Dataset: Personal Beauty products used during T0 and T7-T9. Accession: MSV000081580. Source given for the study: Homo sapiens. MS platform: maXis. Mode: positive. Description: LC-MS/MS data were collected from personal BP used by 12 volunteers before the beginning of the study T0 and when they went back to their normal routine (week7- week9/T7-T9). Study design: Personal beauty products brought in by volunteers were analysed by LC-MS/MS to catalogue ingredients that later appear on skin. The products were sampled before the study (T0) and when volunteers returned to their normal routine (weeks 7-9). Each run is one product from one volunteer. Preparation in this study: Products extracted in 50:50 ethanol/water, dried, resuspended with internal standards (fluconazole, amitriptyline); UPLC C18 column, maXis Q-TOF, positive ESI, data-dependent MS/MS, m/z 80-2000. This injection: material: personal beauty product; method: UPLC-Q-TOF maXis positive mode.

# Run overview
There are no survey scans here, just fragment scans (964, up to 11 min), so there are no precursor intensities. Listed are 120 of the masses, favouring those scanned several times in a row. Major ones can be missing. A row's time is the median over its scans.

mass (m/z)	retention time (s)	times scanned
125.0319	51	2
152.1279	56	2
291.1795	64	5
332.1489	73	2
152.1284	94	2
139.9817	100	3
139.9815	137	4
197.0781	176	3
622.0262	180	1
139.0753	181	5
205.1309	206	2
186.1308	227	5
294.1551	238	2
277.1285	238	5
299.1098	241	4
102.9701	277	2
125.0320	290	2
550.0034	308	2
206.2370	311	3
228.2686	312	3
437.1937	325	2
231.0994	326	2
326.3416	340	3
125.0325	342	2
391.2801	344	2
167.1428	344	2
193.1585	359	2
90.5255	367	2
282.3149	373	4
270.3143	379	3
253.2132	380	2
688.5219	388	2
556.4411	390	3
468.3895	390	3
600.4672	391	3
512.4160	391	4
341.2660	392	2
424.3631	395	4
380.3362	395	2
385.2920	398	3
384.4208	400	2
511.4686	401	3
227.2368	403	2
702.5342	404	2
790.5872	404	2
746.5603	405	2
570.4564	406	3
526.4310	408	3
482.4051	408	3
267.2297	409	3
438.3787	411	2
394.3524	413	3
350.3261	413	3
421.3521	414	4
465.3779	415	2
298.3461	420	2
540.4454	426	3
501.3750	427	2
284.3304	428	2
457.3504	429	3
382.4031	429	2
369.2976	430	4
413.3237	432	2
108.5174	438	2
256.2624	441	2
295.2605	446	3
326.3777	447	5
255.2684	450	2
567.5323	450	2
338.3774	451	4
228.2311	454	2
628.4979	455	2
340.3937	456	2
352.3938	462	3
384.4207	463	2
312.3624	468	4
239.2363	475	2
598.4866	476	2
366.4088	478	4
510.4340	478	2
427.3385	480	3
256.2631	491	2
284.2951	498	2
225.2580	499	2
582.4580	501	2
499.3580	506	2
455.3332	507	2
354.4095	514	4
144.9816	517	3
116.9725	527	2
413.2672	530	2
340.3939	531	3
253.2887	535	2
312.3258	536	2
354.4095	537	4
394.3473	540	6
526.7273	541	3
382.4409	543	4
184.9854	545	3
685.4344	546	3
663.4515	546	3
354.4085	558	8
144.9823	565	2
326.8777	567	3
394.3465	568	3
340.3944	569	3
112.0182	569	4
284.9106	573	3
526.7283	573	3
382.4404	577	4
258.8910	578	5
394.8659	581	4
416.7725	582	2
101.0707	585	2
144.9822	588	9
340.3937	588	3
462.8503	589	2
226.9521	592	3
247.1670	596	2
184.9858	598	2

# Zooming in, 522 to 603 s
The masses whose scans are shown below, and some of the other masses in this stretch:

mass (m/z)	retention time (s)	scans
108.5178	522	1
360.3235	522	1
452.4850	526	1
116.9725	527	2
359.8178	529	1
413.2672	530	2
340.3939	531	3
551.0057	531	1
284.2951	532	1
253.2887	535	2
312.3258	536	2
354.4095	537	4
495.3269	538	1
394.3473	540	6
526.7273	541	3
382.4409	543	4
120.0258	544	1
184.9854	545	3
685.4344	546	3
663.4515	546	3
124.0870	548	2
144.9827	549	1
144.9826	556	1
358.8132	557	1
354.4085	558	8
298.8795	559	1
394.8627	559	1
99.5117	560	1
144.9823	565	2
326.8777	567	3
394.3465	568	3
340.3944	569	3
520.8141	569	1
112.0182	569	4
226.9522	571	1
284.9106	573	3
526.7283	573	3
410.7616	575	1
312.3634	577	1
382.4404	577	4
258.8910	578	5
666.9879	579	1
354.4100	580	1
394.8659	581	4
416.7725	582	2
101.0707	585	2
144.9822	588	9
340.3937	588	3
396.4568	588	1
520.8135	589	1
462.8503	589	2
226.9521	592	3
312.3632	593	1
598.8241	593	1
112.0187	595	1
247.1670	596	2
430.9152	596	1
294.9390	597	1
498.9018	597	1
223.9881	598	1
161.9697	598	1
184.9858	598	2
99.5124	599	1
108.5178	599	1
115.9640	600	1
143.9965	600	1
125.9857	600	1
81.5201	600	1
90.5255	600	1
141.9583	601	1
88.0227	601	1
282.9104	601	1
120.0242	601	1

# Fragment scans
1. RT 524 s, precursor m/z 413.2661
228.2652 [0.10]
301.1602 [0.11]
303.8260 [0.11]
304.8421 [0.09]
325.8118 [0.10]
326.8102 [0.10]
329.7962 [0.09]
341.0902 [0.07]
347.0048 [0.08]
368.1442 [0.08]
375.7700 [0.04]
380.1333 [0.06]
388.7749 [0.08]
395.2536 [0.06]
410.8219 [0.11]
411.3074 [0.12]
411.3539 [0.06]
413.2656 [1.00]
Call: The ion is C24H38NaO4+. A better scan would help confirm this.

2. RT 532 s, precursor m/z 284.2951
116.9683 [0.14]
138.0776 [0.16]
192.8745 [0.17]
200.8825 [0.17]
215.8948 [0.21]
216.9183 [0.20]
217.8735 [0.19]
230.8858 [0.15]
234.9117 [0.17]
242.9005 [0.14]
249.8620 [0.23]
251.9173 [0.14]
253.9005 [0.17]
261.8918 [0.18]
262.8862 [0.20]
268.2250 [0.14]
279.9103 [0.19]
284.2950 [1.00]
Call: Best ion formula, uncertain: C18H38NO+. Some main peaks are unassigned, so the spectrum may be mixed.

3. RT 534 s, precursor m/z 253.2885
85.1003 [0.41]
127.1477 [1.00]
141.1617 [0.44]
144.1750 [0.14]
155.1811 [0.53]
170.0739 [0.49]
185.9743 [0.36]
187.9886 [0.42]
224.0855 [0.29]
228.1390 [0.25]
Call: Best ion formula, uncertain: C18H37+. Some main peaks are unassigned, so the spectrum may be mixed.

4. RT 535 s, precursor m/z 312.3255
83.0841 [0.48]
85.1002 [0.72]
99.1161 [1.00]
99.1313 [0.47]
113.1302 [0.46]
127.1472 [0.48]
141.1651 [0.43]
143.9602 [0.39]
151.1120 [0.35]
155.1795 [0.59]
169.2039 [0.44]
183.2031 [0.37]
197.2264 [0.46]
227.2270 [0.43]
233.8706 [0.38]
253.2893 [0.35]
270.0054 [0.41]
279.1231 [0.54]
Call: Best ion formula, uncertain: C20H42NO+.

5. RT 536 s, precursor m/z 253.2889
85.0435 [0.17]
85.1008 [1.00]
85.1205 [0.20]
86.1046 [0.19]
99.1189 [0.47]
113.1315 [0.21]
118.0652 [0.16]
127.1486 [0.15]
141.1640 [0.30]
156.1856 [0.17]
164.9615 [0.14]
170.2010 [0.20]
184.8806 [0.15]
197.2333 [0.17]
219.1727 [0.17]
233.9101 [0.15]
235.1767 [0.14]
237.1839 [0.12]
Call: The ion is C18H37+. Some main peaks are unassigned, so the spectrum may be mixed.

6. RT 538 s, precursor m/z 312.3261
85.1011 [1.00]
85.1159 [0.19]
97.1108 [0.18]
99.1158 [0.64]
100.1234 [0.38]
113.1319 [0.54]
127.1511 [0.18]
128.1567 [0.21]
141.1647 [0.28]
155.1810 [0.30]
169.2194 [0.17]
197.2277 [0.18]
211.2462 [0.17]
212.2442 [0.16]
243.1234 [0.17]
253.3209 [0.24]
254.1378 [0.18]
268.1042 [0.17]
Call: Best ion formula, uncertain: C20H42NO+.

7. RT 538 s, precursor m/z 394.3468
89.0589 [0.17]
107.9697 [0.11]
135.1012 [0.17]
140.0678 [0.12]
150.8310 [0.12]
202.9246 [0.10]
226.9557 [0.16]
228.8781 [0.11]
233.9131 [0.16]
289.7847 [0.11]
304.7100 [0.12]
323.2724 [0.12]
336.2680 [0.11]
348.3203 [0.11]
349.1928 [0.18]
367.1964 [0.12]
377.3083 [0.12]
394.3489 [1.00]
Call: Not annotated.

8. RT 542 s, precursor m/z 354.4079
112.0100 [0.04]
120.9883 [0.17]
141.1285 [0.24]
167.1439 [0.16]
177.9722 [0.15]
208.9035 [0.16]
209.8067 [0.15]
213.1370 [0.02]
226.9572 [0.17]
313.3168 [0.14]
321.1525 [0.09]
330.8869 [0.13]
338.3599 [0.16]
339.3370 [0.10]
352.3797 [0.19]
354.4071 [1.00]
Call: No annotation.

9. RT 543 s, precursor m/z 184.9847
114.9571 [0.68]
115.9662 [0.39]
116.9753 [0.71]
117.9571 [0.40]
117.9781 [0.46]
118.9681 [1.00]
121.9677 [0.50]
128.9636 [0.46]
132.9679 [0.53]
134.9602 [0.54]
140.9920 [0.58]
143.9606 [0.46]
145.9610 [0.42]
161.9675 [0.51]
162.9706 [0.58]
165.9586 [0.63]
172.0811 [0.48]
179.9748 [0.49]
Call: Reads as inorganic or metal-containing ion. A better scan would help confirm this. Estimated probability 0.77.

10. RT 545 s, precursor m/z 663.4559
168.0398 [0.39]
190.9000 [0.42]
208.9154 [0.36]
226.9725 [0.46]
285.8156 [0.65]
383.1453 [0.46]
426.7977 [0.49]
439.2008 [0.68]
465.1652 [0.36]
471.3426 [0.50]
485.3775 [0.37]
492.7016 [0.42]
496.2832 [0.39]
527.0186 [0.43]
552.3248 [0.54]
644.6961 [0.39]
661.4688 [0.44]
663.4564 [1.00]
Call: The ion is C42H64O4P+. A better scan would help confirm this. Some main peaks are unassigned, so the spectrum may be mixed.

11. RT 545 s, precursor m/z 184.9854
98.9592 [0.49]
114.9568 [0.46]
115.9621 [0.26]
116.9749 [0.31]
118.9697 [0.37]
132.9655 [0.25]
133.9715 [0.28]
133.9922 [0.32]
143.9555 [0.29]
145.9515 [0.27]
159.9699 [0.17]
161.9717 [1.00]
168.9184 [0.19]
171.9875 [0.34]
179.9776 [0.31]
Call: Reads as inorganic or metal-containing ion. A better scan would help confirm this. Estimated probability 0.78.

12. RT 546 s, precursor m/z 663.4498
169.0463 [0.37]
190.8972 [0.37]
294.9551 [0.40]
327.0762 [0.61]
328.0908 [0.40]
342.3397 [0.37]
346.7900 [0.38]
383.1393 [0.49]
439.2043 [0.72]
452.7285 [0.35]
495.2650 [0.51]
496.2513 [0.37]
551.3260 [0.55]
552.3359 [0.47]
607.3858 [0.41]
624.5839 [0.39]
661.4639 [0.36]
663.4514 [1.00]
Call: The ion is C42H64O4P+. A better scan would help confirm this.

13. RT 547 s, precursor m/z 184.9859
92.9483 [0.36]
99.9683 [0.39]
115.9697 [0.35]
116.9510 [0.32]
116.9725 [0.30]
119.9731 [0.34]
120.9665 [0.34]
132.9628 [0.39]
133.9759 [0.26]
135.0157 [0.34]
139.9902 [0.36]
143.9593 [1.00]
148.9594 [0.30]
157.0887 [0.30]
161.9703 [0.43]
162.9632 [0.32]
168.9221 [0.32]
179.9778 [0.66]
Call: Reads as inorganic or metal-containing ion. A better scan would help confirm this. Estimated probability 0.78.

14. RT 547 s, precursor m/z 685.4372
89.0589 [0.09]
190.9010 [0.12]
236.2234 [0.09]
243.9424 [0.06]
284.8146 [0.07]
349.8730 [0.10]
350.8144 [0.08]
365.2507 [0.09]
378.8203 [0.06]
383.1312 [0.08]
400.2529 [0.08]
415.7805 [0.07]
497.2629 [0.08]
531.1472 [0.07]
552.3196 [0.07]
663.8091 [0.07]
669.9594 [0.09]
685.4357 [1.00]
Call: Best ion formula, uncertain: C42H63NaO4P+. Another ion of the same compound would help confirm this.

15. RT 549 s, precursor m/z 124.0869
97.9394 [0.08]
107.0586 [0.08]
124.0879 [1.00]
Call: Best ion formula, uncertain: C6H10N3+. A better scan would help confirm this.

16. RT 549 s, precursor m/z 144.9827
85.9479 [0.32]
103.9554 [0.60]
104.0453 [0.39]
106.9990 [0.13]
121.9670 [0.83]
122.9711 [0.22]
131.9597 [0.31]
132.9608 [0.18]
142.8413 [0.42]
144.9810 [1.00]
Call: Reads as inorganic or metal-containing ion. Estimated probability 0.80.

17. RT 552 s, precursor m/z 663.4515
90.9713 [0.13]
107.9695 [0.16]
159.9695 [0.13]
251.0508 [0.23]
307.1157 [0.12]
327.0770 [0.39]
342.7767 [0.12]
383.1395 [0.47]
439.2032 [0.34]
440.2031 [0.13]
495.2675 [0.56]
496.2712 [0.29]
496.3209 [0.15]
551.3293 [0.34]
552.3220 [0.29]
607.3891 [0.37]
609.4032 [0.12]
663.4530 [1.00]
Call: The ion is C42H64O4P+. Estimated probability 0.91.
Structure candidates for C42H63O4P [M+H]+, most likely first: Tris(2,4-di-tert-butylphenyl)phosphate, CC(C)(C)c1ccc(OP(=O)(Oc2ccc(C(C)(C)C)cc2C(C)(C)C)Oc2ccc(C(C)(C)C)cc2C(C)(C)C)c(C(C)(C)C)c1: 0.19; tris(2,6-ditert-butylphenyl) phosphate, CC(C)(C)c1cccc(C(C)(C)C)c1OP(=O)(Oc1c(C(C)(C)C)cccc1C(C)(C)C)Oc1c(C(C)(C)C)cccc1C(C)(C)C: 0.04; something else: 0.77
Assigned peaks: m/z 327.0770 C18H16O4P+; m/z 383.1395 C22H24O4P+; m/z 439.2032 C26H32O4P+; m/z 495.2675 C30H40O4P+; m/z 551.3293 C34H48O4P+; m/z 607.3891 C38H56O4P+ (loss of C4H8); m/z 609.4032 C38H58O4P+ (loss of C4H6); m/z 663.4530 C42H64O4P+ precursor

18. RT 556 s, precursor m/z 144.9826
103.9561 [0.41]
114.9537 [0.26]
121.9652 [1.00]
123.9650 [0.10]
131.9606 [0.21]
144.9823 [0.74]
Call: Probably not a sample metabolite as such: iron adduct ion, FeC3H7NO2+. A better scan would help confirm this. Estimated probability 0.93.

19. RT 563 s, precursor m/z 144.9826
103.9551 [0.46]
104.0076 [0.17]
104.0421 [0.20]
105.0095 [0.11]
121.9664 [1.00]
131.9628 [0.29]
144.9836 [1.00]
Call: Reads as inorganic or metal-containing ion. Estimated probability 0.80.

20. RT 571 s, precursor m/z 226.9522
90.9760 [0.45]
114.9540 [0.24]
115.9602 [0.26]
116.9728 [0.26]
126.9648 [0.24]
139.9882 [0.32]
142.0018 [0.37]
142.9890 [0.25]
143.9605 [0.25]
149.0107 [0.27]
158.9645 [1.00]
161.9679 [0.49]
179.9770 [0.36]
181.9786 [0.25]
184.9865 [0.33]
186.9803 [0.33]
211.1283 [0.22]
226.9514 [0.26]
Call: Reads as salt cluster ion. A better scan would help confirm this. Estimated probability 0.78.

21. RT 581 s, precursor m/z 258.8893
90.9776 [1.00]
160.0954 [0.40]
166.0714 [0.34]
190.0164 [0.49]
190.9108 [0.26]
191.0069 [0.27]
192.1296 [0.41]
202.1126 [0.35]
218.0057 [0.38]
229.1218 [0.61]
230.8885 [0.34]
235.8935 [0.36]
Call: Reads as inorganic or metal-containing ion. A better scan would help confirm this. Estimated probability 0.78.

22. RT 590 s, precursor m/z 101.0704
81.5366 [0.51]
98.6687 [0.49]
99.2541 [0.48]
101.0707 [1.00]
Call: Best ion formula, uncertain: C4H9N2O+. A better scan would help confirm this. Some main peaks are unassigned, so the spectrum may be mixed.

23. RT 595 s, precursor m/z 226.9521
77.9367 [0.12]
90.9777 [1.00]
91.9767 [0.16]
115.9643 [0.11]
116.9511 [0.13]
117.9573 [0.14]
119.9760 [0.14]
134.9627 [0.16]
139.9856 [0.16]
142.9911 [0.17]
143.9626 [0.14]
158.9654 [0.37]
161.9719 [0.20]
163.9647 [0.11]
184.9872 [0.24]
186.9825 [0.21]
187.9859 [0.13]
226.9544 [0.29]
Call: Reads as salt cluster ion. A better scan would help confirm this. Estimated probability 0.78.

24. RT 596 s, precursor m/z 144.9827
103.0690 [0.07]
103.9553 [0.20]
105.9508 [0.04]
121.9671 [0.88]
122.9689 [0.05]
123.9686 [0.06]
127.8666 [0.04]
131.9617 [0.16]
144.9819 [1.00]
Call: Probably not a sample metabolite as such: iron adduct ion, FeC3H7NO2+. A better scan would help confirm this. Estimated probability 0.93.

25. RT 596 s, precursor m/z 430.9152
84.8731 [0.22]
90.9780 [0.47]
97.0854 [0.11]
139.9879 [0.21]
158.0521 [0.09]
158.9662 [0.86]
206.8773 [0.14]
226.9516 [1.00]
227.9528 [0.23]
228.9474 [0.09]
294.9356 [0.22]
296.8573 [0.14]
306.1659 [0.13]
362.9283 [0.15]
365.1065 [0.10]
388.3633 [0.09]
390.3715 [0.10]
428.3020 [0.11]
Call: Reads as salt cluster ion. Estimated probability 0.80.

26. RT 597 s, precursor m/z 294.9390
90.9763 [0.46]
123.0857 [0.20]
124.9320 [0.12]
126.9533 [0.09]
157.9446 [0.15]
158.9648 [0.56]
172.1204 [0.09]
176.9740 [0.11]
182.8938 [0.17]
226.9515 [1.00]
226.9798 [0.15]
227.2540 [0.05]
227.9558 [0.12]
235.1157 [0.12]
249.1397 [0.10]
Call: Reads as salt cluster ion. Estimated probability 0.80.

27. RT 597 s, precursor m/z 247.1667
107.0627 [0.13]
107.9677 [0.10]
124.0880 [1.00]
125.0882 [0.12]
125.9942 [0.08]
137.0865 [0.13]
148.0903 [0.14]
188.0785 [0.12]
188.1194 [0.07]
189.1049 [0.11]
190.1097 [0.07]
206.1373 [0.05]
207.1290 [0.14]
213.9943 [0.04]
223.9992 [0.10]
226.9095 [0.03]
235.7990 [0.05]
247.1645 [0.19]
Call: Best ion formula, uncertain: C12H19N6+. Estimated probability 0.71.
Assigned peaks: m/z 124.0880 C6H10N3+; m/z 188.1194 C11H14N3+ (loss of CH5N3); m/z 190.1097 C9H12N5+ (loss of C3H7N); m/z 247.1645 C12H19N6+ precursor

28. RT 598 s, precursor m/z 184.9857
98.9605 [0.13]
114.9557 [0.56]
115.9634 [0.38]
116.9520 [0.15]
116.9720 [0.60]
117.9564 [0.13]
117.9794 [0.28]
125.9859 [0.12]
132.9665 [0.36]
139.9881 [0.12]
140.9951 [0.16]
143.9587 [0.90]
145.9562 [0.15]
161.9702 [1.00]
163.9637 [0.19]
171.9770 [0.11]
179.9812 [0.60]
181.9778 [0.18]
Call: Reads as inorganic or metal-containing ion. A better scan would help confirm this. Estimated probability 0.78.

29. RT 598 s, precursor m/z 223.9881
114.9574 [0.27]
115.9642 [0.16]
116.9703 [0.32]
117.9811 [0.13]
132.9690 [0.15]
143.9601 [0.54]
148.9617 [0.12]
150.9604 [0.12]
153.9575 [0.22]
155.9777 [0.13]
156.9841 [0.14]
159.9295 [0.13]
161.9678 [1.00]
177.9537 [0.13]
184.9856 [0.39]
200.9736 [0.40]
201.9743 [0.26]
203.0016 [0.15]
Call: No confident match or formula.

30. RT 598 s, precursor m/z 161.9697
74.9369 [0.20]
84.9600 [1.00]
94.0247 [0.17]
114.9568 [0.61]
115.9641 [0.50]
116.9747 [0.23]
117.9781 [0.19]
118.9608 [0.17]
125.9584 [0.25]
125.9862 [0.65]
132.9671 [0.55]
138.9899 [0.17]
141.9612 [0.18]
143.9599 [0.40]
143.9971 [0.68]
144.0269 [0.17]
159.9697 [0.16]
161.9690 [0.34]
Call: Reads as inorganic or metal-containing ion. A better scan would help confirm this. Estimated probability 0.78.

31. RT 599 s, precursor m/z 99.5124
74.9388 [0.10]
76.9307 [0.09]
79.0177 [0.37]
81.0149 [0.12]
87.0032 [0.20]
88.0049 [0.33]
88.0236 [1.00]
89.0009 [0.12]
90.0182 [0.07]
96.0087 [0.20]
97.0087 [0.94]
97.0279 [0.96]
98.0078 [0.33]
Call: Not annotated.

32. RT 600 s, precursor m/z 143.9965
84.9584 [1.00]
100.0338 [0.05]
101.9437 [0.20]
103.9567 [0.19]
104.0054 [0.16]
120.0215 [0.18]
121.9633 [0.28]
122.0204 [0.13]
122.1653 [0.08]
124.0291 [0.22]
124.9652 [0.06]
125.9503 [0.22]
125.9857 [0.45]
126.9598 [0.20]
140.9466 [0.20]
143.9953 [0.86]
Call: Reads as inorganic or metal-containing ion. A better scan would help confirm this. Estimated probability 0.76.

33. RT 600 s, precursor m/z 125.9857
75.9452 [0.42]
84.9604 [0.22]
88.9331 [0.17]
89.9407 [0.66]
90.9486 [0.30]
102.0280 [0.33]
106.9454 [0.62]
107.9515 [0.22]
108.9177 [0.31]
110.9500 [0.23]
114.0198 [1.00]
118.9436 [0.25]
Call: Probably not a sample metabolite as such: calcium adduct ion, CaC3H4NO2+. A better scan would help confirm this. Estimated probability 0.69.

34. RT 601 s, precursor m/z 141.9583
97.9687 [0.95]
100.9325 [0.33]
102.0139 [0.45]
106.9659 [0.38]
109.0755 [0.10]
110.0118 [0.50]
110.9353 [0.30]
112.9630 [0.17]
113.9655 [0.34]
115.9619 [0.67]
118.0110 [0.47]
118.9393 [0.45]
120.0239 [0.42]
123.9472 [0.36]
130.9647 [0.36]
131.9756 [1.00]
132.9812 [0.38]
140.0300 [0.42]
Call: Reads as inorganic or metal-containing ion. A better scan would help confirm this. Estimated probability 0.75.

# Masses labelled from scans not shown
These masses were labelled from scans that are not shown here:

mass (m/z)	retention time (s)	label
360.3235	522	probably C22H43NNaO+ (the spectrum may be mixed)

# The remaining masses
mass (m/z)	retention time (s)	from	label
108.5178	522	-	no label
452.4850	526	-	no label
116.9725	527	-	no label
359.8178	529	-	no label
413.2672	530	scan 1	probably C24H38NaO4+
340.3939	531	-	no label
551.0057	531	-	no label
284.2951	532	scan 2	tentatively C18H38NO+ (the spectrum may be mixed)
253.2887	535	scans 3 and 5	tentatively C18H37+ (the spectrum may be mixed)
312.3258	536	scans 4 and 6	tentatively C20H42NO+
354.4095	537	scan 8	no label
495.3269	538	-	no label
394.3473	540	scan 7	no label
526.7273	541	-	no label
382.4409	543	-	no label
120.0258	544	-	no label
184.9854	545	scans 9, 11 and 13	probably an inorganic or metal-containing ion
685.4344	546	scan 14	tentatively C42H63NaO4P+
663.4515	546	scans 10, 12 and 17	probably C42H64O4P+ (the spectrum may be mixed)
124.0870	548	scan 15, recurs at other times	tentatively C6H10N3+ (perhaps background, or a peak's tail)
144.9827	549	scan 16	probably an inorganic or metal-containing ion
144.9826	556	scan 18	probably an iron adduct ion
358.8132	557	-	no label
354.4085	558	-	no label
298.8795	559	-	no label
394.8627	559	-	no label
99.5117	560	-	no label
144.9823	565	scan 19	probably an inorganic or metal-containing ion
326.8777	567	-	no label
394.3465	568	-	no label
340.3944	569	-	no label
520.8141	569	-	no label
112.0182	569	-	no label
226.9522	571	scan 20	probably a salt cluster ion
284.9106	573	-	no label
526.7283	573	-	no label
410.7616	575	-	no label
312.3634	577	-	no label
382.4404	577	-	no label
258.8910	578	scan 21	probably an inorganic or metal-containing ion
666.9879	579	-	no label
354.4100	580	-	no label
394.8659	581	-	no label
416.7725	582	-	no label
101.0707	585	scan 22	tentatively C4H9N2O+ (the spectrum may be mixed)
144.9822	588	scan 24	probably an iron adduct ion
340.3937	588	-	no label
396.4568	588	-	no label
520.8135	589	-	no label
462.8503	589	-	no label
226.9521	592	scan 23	probably a salt cluster ion
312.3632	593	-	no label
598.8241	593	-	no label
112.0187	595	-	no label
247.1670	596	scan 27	tentatively C12H19N6+
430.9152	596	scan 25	probably a salt cluster ion
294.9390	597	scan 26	probably a salt cluster ion
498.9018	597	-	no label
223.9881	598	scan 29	no label
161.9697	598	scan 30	probably an inorganic or metal-containing ion
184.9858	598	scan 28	probably an inorganic or metal-containing ion
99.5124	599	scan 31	no label
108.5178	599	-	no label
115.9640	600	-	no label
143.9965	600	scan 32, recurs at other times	probably an inorganic or metal-containing ion (perhaps background, or a peak's tail)
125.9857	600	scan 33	probably a calcium adduct ion
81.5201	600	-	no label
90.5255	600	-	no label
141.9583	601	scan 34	probably an inorganic or metal-containing ion
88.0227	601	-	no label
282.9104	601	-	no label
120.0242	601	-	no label